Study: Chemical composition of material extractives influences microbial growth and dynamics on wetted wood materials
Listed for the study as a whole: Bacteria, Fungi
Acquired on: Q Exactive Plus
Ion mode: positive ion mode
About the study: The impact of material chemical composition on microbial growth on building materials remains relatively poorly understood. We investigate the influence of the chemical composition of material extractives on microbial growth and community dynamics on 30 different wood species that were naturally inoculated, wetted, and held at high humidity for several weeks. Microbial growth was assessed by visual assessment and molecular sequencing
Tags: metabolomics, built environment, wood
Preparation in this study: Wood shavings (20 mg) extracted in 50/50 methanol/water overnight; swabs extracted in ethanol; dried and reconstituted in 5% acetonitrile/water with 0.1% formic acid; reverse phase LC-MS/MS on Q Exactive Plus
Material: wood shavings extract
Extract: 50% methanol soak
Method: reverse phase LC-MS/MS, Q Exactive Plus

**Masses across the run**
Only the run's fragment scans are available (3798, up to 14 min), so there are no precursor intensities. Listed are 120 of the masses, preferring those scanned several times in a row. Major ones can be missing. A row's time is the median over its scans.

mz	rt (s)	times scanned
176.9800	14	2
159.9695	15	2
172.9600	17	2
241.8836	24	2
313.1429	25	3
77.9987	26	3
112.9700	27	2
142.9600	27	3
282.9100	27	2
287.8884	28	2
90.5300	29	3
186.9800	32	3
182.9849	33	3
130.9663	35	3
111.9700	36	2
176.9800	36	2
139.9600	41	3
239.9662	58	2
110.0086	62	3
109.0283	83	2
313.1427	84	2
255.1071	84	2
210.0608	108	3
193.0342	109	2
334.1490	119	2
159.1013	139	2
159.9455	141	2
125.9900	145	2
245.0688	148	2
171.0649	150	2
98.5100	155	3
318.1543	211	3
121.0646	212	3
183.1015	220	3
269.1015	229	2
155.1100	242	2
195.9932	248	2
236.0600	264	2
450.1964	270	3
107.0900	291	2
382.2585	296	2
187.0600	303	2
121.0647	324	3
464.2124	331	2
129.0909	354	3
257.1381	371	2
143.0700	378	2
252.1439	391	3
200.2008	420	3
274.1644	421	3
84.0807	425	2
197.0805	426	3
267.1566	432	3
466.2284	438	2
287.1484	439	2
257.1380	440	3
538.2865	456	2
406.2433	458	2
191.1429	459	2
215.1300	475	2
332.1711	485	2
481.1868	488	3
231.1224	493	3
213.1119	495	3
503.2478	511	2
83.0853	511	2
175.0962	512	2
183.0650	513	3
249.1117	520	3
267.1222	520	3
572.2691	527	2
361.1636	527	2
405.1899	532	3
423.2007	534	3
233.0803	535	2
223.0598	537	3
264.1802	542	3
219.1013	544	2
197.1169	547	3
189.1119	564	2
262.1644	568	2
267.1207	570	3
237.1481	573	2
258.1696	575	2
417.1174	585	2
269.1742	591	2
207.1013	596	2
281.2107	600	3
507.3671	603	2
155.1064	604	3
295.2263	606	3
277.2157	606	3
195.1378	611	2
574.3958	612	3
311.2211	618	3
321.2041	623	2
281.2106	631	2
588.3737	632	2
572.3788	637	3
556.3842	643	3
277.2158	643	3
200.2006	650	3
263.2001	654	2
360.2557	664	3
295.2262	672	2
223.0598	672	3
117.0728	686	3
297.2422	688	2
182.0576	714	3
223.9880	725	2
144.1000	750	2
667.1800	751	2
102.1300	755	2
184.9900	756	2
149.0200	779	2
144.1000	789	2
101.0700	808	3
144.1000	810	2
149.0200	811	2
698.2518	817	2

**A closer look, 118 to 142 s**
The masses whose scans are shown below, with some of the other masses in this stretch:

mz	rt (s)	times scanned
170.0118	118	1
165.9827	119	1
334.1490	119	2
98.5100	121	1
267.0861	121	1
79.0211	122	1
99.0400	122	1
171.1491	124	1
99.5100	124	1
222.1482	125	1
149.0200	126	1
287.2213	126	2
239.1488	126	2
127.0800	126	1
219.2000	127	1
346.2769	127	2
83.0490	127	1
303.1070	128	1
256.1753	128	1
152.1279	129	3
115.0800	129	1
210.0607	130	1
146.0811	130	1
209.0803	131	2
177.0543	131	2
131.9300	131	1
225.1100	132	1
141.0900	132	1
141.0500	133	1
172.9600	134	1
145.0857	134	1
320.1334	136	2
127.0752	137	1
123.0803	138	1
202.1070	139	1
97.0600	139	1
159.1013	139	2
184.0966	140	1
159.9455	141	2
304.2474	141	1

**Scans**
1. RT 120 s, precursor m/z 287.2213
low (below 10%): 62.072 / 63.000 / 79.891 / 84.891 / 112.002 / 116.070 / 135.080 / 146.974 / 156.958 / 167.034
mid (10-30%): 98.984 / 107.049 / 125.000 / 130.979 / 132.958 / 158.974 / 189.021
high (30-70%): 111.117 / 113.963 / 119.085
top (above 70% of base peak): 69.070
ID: Ion formula probably C16H31O4+. The call may need more than this one scan.
Assigned peaks:
135.080 C9H11O+
119.085 C9H11+
111.117 C8H15+
107.049 C7H7O+
69.070 C5H9+
Possible structures for C16H30O4 [M+H]+ (probability):
2,2,4-Trimethyl-1,3-pentadienol diisobutyrate, CC(C)C(=O)OCC(C)(C)C(OC(=O)C(C)C)C(C)C 0.43
other 0.57

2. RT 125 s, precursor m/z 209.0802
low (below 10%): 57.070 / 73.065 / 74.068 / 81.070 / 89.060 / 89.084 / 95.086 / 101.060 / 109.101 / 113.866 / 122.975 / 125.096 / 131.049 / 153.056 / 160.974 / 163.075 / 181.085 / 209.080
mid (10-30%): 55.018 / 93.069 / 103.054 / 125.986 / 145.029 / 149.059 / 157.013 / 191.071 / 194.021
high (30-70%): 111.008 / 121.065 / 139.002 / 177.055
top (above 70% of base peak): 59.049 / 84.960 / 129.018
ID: The ion is C11H13O4+.
Assigned peaks:
209.080 precursor
191.071 C11H11O3+ loss of H2O
181.085 C10H13O3+ loss of CO
177.055 C10H9O3+ loss of CH4O
163.075 C10H11O2+ loss of CH2O2
149.059 C9H9O2+ loss of C2H4O2
145.029 C9H5O2+
131.049 C9H7O+ loss of C2H6O3
129.018 C5H5O4+ loss of C6H8
125.096 C8H13O+ loss of C3O3
121.065 C8H9O+ loss of C3H4O3
111.008 C5H3O3+ loss of C6H10O
109.101 C8H13+ loss of C3O4
103.054 C8H7+
101.060 C5H9O2+
95.086 C7H11+
93.069 C7H9+
89.060 C4H9O2+
81.070 C6H9+
73.065 C4H9O+
59.049 C3H7O+
57.070 C4H9+
55.018 C3H3O+
Possible structures for C11H12O4 [M+H]+ (probability):
Sinapaldehyde, COc1cc(C=CC=O)cc(OC)c1O 0.19
Methyl ferulate, COC(=O)C=Cc1ccc(O)c(OC)c1 0.06
other 0.75

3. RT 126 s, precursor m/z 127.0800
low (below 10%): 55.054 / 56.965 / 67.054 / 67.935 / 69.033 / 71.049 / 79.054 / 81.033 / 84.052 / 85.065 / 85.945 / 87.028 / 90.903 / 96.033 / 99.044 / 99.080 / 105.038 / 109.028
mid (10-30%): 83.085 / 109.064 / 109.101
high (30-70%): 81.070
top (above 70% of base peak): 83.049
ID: Unknown.

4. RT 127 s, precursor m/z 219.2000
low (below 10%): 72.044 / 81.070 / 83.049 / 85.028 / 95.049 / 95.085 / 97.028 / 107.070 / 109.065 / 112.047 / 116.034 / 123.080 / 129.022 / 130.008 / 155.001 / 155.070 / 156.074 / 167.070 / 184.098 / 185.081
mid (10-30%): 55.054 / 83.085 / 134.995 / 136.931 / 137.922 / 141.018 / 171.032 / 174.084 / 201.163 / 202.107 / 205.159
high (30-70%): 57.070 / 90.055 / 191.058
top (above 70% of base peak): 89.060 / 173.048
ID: Unassigned.

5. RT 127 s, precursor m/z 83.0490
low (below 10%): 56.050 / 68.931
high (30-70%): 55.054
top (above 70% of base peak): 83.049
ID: The ion is C5H7O+. May be an in-source fragment.
Assigned peaks:
83.049 precursor
55.054 C4H7+ loss of CO

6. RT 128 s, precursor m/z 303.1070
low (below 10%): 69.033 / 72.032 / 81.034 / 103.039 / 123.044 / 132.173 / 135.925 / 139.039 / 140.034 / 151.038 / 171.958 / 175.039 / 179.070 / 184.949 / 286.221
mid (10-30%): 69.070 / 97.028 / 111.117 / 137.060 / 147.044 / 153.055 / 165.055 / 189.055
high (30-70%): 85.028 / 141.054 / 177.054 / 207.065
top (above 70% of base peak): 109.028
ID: Ion C13H19O8+, likely [M+H]+ of C13H18O8; structure open.
Assigned peaks:
207.065 C11H11O4+
189.055 C11H9O3+
179.070 C10H11O3+
177.054 C10H9O3+
175.039 C10H7O3+
165.055 C9H9O3+
153.055 C8H9O3+
151.038 C8H7O3+
147.044 C9H7O2+
141.054 C7H9O3+
139.039 C7H7O3+
137.060 C8H9O2+
123.044 C7H7O2+
111.117 C8H15+
109.028 C6H5O2+
103.039 C4H7O3+
97.028 C5H5O2+
85.028 C4H5O2+
81.034 C5H5O+
69.070 C5H9+
69.033 C4H5O+
Possible structures for C13H18O8 [M+H]+ (probability):
Tachioside, COc1cc(OC2OC(CO)C(O)C(O)C2O)ccc1O 0.19
other 0.81

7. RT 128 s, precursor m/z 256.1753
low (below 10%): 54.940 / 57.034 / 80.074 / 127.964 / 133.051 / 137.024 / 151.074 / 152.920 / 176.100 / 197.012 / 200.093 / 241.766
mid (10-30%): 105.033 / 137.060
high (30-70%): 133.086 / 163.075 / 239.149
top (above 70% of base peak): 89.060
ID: The ion is C10H26NO6+. Another ion of the same compound would help confirm this.
Assigned peaks:
239.149 C10H23O6+ loss of NH3
137.060 C8H9O2+
133.086 C6H13O3+
105.033 C7H5O+
89.060 C4H9O2+
57.034 C3H5O+

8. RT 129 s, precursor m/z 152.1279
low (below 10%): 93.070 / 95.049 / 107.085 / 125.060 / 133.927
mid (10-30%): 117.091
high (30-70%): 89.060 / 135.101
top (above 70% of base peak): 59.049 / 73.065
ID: Ion C6H18NO3+, likely [M+NH4]+ of C6H14O3; structure open. Class: Organooxygen compounds.
Assigned peaks:
135.101 C6H15O3+ loss of NH3
117.091 C6H13O2+ loss of H2O + NH3
89.060 C4H9O2+
73.065 C4H9O+
59.049 C3H7O+

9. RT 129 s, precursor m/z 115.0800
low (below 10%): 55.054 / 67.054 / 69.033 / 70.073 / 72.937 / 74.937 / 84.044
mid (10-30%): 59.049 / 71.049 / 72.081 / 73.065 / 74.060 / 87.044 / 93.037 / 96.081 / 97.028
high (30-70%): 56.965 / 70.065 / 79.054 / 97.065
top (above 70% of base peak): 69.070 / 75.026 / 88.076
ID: No confident match or formula.

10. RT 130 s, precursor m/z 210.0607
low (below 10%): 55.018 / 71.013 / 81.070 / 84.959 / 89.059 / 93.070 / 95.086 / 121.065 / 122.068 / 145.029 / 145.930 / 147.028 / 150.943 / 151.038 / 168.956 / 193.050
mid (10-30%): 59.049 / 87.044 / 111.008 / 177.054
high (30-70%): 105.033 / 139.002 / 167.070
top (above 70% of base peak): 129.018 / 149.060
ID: The ion is C6H12NO7+. Much of the strong signal is not assigned to this ion.

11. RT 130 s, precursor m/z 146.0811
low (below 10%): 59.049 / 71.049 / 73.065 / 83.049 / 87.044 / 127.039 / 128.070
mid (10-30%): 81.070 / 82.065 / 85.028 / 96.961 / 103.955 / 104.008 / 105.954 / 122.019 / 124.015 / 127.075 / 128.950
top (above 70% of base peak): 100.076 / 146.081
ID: Ion C6H12NO3+, likely [M+H]+ of C6H11NO3; structure open.

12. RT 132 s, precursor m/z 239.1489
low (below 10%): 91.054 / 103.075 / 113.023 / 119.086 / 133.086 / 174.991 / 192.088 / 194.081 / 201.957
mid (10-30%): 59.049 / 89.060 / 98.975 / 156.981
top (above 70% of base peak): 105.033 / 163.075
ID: [M+H]+ of C10H22O6; best candidate, uncertain: pentaethylene glycol, OCCOCCOCCOCCOCCO.
Assigned peaks:
133.086 C6H13O3+
119.086 C9H11+
113.023 C5H5O3+
105.033 C7H5O+
103.075 C5H11O2+
91.054 C7H7+
89.060 C4H9O2+
59.049 C3H7O+
Possible structures for C10H22O6 [M+H]+ (probability):
pentaethylene glycol, OCCOCCOCCOCCOCCO 0.50
other 0.50

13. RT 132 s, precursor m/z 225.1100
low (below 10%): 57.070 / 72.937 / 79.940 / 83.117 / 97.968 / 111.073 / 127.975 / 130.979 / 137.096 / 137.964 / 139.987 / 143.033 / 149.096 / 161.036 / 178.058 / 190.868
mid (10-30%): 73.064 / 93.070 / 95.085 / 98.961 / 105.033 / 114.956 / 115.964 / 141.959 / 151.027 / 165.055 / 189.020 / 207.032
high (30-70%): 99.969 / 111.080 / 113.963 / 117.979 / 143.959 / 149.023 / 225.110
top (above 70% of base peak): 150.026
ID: By mass alone: 137.096 C9H13O+, 95.085 C7H11+, 93.070 C7H9+.

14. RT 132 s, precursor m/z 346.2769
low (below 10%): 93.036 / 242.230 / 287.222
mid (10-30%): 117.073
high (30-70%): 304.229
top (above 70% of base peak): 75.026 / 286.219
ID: Formula candidates: C19H40NO2S+ 0.41. Neutral losses: C3H6 to 304.229.

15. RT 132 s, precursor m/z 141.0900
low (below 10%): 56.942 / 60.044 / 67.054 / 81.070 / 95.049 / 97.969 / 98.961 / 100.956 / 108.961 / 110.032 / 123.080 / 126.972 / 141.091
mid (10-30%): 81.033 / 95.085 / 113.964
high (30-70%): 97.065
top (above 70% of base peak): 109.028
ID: Ion formula probably C8H13O2+. Another ion of the same compound would help confirm this. Much of the strong signal is not assigned to this ion.

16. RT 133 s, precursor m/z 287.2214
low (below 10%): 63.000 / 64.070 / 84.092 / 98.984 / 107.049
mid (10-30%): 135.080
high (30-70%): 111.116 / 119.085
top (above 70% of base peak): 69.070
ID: Likely 2,2,4-Trimethyl-1,3-pentadienol diisobutyrate, CC(C)C(=O)OCC(C)(C)C(OC(=O)C(C)C)C(C)C or a close isomer (C16H30O4, [M+H]+). Class: Carboxylic acids and derivatives.
Assigned peaks:
135.080 C9H11O+
119.085 C9H11+
111.116 C8H15+
107.049 C7H7O+
69.070 C5H9+
Possible structures for C16H30O4 [M+H]+ (probability):
2,2,4-Trimethyl-1,3-pentadienol diisobutyrate, CC(C)C(=O)OCC(C)(C)C(OC(=O)C(C)C)C(C)C 0.47
other 0.53

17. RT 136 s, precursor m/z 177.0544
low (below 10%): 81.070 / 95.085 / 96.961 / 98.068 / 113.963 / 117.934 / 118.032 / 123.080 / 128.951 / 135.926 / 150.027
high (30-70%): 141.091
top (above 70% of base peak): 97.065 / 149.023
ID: Ion formula probably C10H9O3+. May be an in-source fragment.

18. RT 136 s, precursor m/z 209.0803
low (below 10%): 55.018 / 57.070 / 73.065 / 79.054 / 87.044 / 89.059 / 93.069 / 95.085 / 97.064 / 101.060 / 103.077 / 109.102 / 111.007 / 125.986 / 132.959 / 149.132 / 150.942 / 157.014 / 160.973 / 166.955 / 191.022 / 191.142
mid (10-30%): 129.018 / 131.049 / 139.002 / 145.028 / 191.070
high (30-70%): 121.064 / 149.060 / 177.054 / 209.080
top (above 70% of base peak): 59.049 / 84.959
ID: The ion is C11H13O4+.
Assigned peaks:
209.080 precursor
191.070 C11H11O3+ loss of H2O
177.054 C10H9O3+ loss of CH4O
149.060 C9H9O2+ loss of C2H4O2
145.028 C9H5O2+
131.049 C9H7O+ loss of C2H6O3
129.018 C5H5O4+ loss of C6H8
121.064 C8H9O+ loss of C3H4O3
111.007 C5H3O3+ loss of C6H10O
109.102 C8H13+ loss of C3O4
101.060 C5H9O2+
97.064 C6H9O+
95.085 C7H11+
93.069 C7H9+
89.059 C4H9O2+
87.044 C4H7O2+
79.054 C6H7+
73.065 C4H9O+
59.049 C3H7O+
57.070 C4H9+
55.018 C3H3O+
Possible structures for C11H12O4 [M+H]+ (probability):
Sinapaldehyde, COc1cc(C=CC=O)cc(OC)c1O 0.19
Methyl ferulate, COC(=O)C=Cc1ccc(O)c(OC)c1 0.06
other 0.75

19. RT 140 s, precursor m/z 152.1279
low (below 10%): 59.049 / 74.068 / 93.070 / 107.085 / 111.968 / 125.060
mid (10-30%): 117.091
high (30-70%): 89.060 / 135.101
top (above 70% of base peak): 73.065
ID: Tentatively 2-(2-Ethoxyethoxy)ethanol, CCOCCOCCO or a related isomer (C6H14O3, [M+NH4]+). Class: Organooxygen compounds.
Assigned peaks:
135.101 C6H15O3+ loss of NH3
117.091 C6H13O2+ loss of H2O + NH3
89.060 C4H9O2+
73.065 C4H9O+
59.049 C3H7O+
Possible structures for C6H14O3 [M+NH4]+ (probability):
2-(2-Ethoxyethoxy)ethanol, CCOCCOCCO 0.39
other 0.61

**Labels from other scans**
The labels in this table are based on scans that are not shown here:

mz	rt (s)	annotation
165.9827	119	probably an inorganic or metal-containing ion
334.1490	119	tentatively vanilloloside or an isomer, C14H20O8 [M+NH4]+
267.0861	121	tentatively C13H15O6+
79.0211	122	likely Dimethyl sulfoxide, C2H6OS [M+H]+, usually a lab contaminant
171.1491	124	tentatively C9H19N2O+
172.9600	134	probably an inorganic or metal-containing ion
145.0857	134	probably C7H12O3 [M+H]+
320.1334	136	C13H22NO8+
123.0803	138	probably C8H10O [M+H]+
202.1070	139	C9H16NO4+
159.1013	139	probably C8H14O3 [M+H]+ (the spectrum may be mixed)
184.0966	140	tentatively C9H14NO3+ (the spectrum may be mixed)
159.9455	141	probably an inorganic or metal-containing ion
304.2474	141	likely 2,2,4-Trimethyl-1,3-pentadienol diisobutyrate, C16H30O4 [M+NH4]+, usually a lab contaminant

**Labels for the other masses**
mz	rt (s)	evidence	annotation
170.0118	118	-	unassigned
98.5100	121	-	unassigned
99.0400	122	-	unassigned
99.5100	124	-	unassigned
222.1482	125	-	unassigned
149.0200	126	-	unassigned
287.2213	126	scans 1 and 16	likely 2,2,4-Trimethyl-1,3-pentadienol diisobutyrate or an isomer, C16H30O4 [M+H]+, usually a lab contaminant
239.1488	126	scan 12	tentatively pentaethylene glycol, C10H22O6 [M+H]+, usually a lab contaminant
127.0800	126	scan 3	unassigned
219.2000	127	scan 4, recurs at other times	unassigned (perhaps background, or a peak's tail)
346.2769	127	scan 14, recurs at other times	unassigned (perhaps background, or a peak's tail)
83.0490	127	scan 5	C5H7O+
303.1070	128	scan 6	probably C13H18O8 [M+H]+
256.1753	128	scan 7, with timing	probably [M+NH4]+ of the molecule that gives 239.1488 (tentatively pentaethylene glycol), usually a lab contaminant
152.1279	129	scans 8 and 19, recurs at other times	tentatively 2-(2-Ethoxyethoxy)ethanol or an isomer, C6H14O3 [M+NH4]+, usually a lab contaminant (perhaps background, or a peak's tail)
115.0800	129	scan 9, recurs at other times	unassigned (perhaps background, or a peak's tail)
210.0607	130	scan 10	probably C6H12NO7+ (the spectrum may be mixed)
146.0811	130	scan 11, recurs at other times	probably C6H11NO3 [M+H]+ (perhaps background, or a peak's tail)
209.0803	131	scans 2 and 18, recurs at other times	C11H13O4+ (perhaps background, or a peak's tail)
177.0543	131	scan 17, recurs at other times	tentatively C10H9O3+ (perhaps background, or a peak's tail)
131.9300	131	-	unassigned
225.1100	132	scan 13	unassigned
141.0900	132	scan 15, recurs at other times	tentatively C8H13O2+ (the spectrum may be mixed) (perhaps background, or a peak's tail)
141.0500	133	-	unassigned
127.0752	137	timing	probably [M+H-H2O]+ of the molecule that gives 145.0857 (C7H12O3)
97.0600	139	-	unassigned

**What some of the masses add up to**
- At 126 s, 2 masses probably come from one molecule, tentatively pentaethylene glycol (C10H22O6), usually a lab contaminant: 239.1488 [M+H]+ and 256.1753 [M+NH4]+.
- At 134 s, 2 masses probably come from one molecule, C7H12O3: 145.0857 [M+H]+ and 127.0752 [M+H-H2O]+.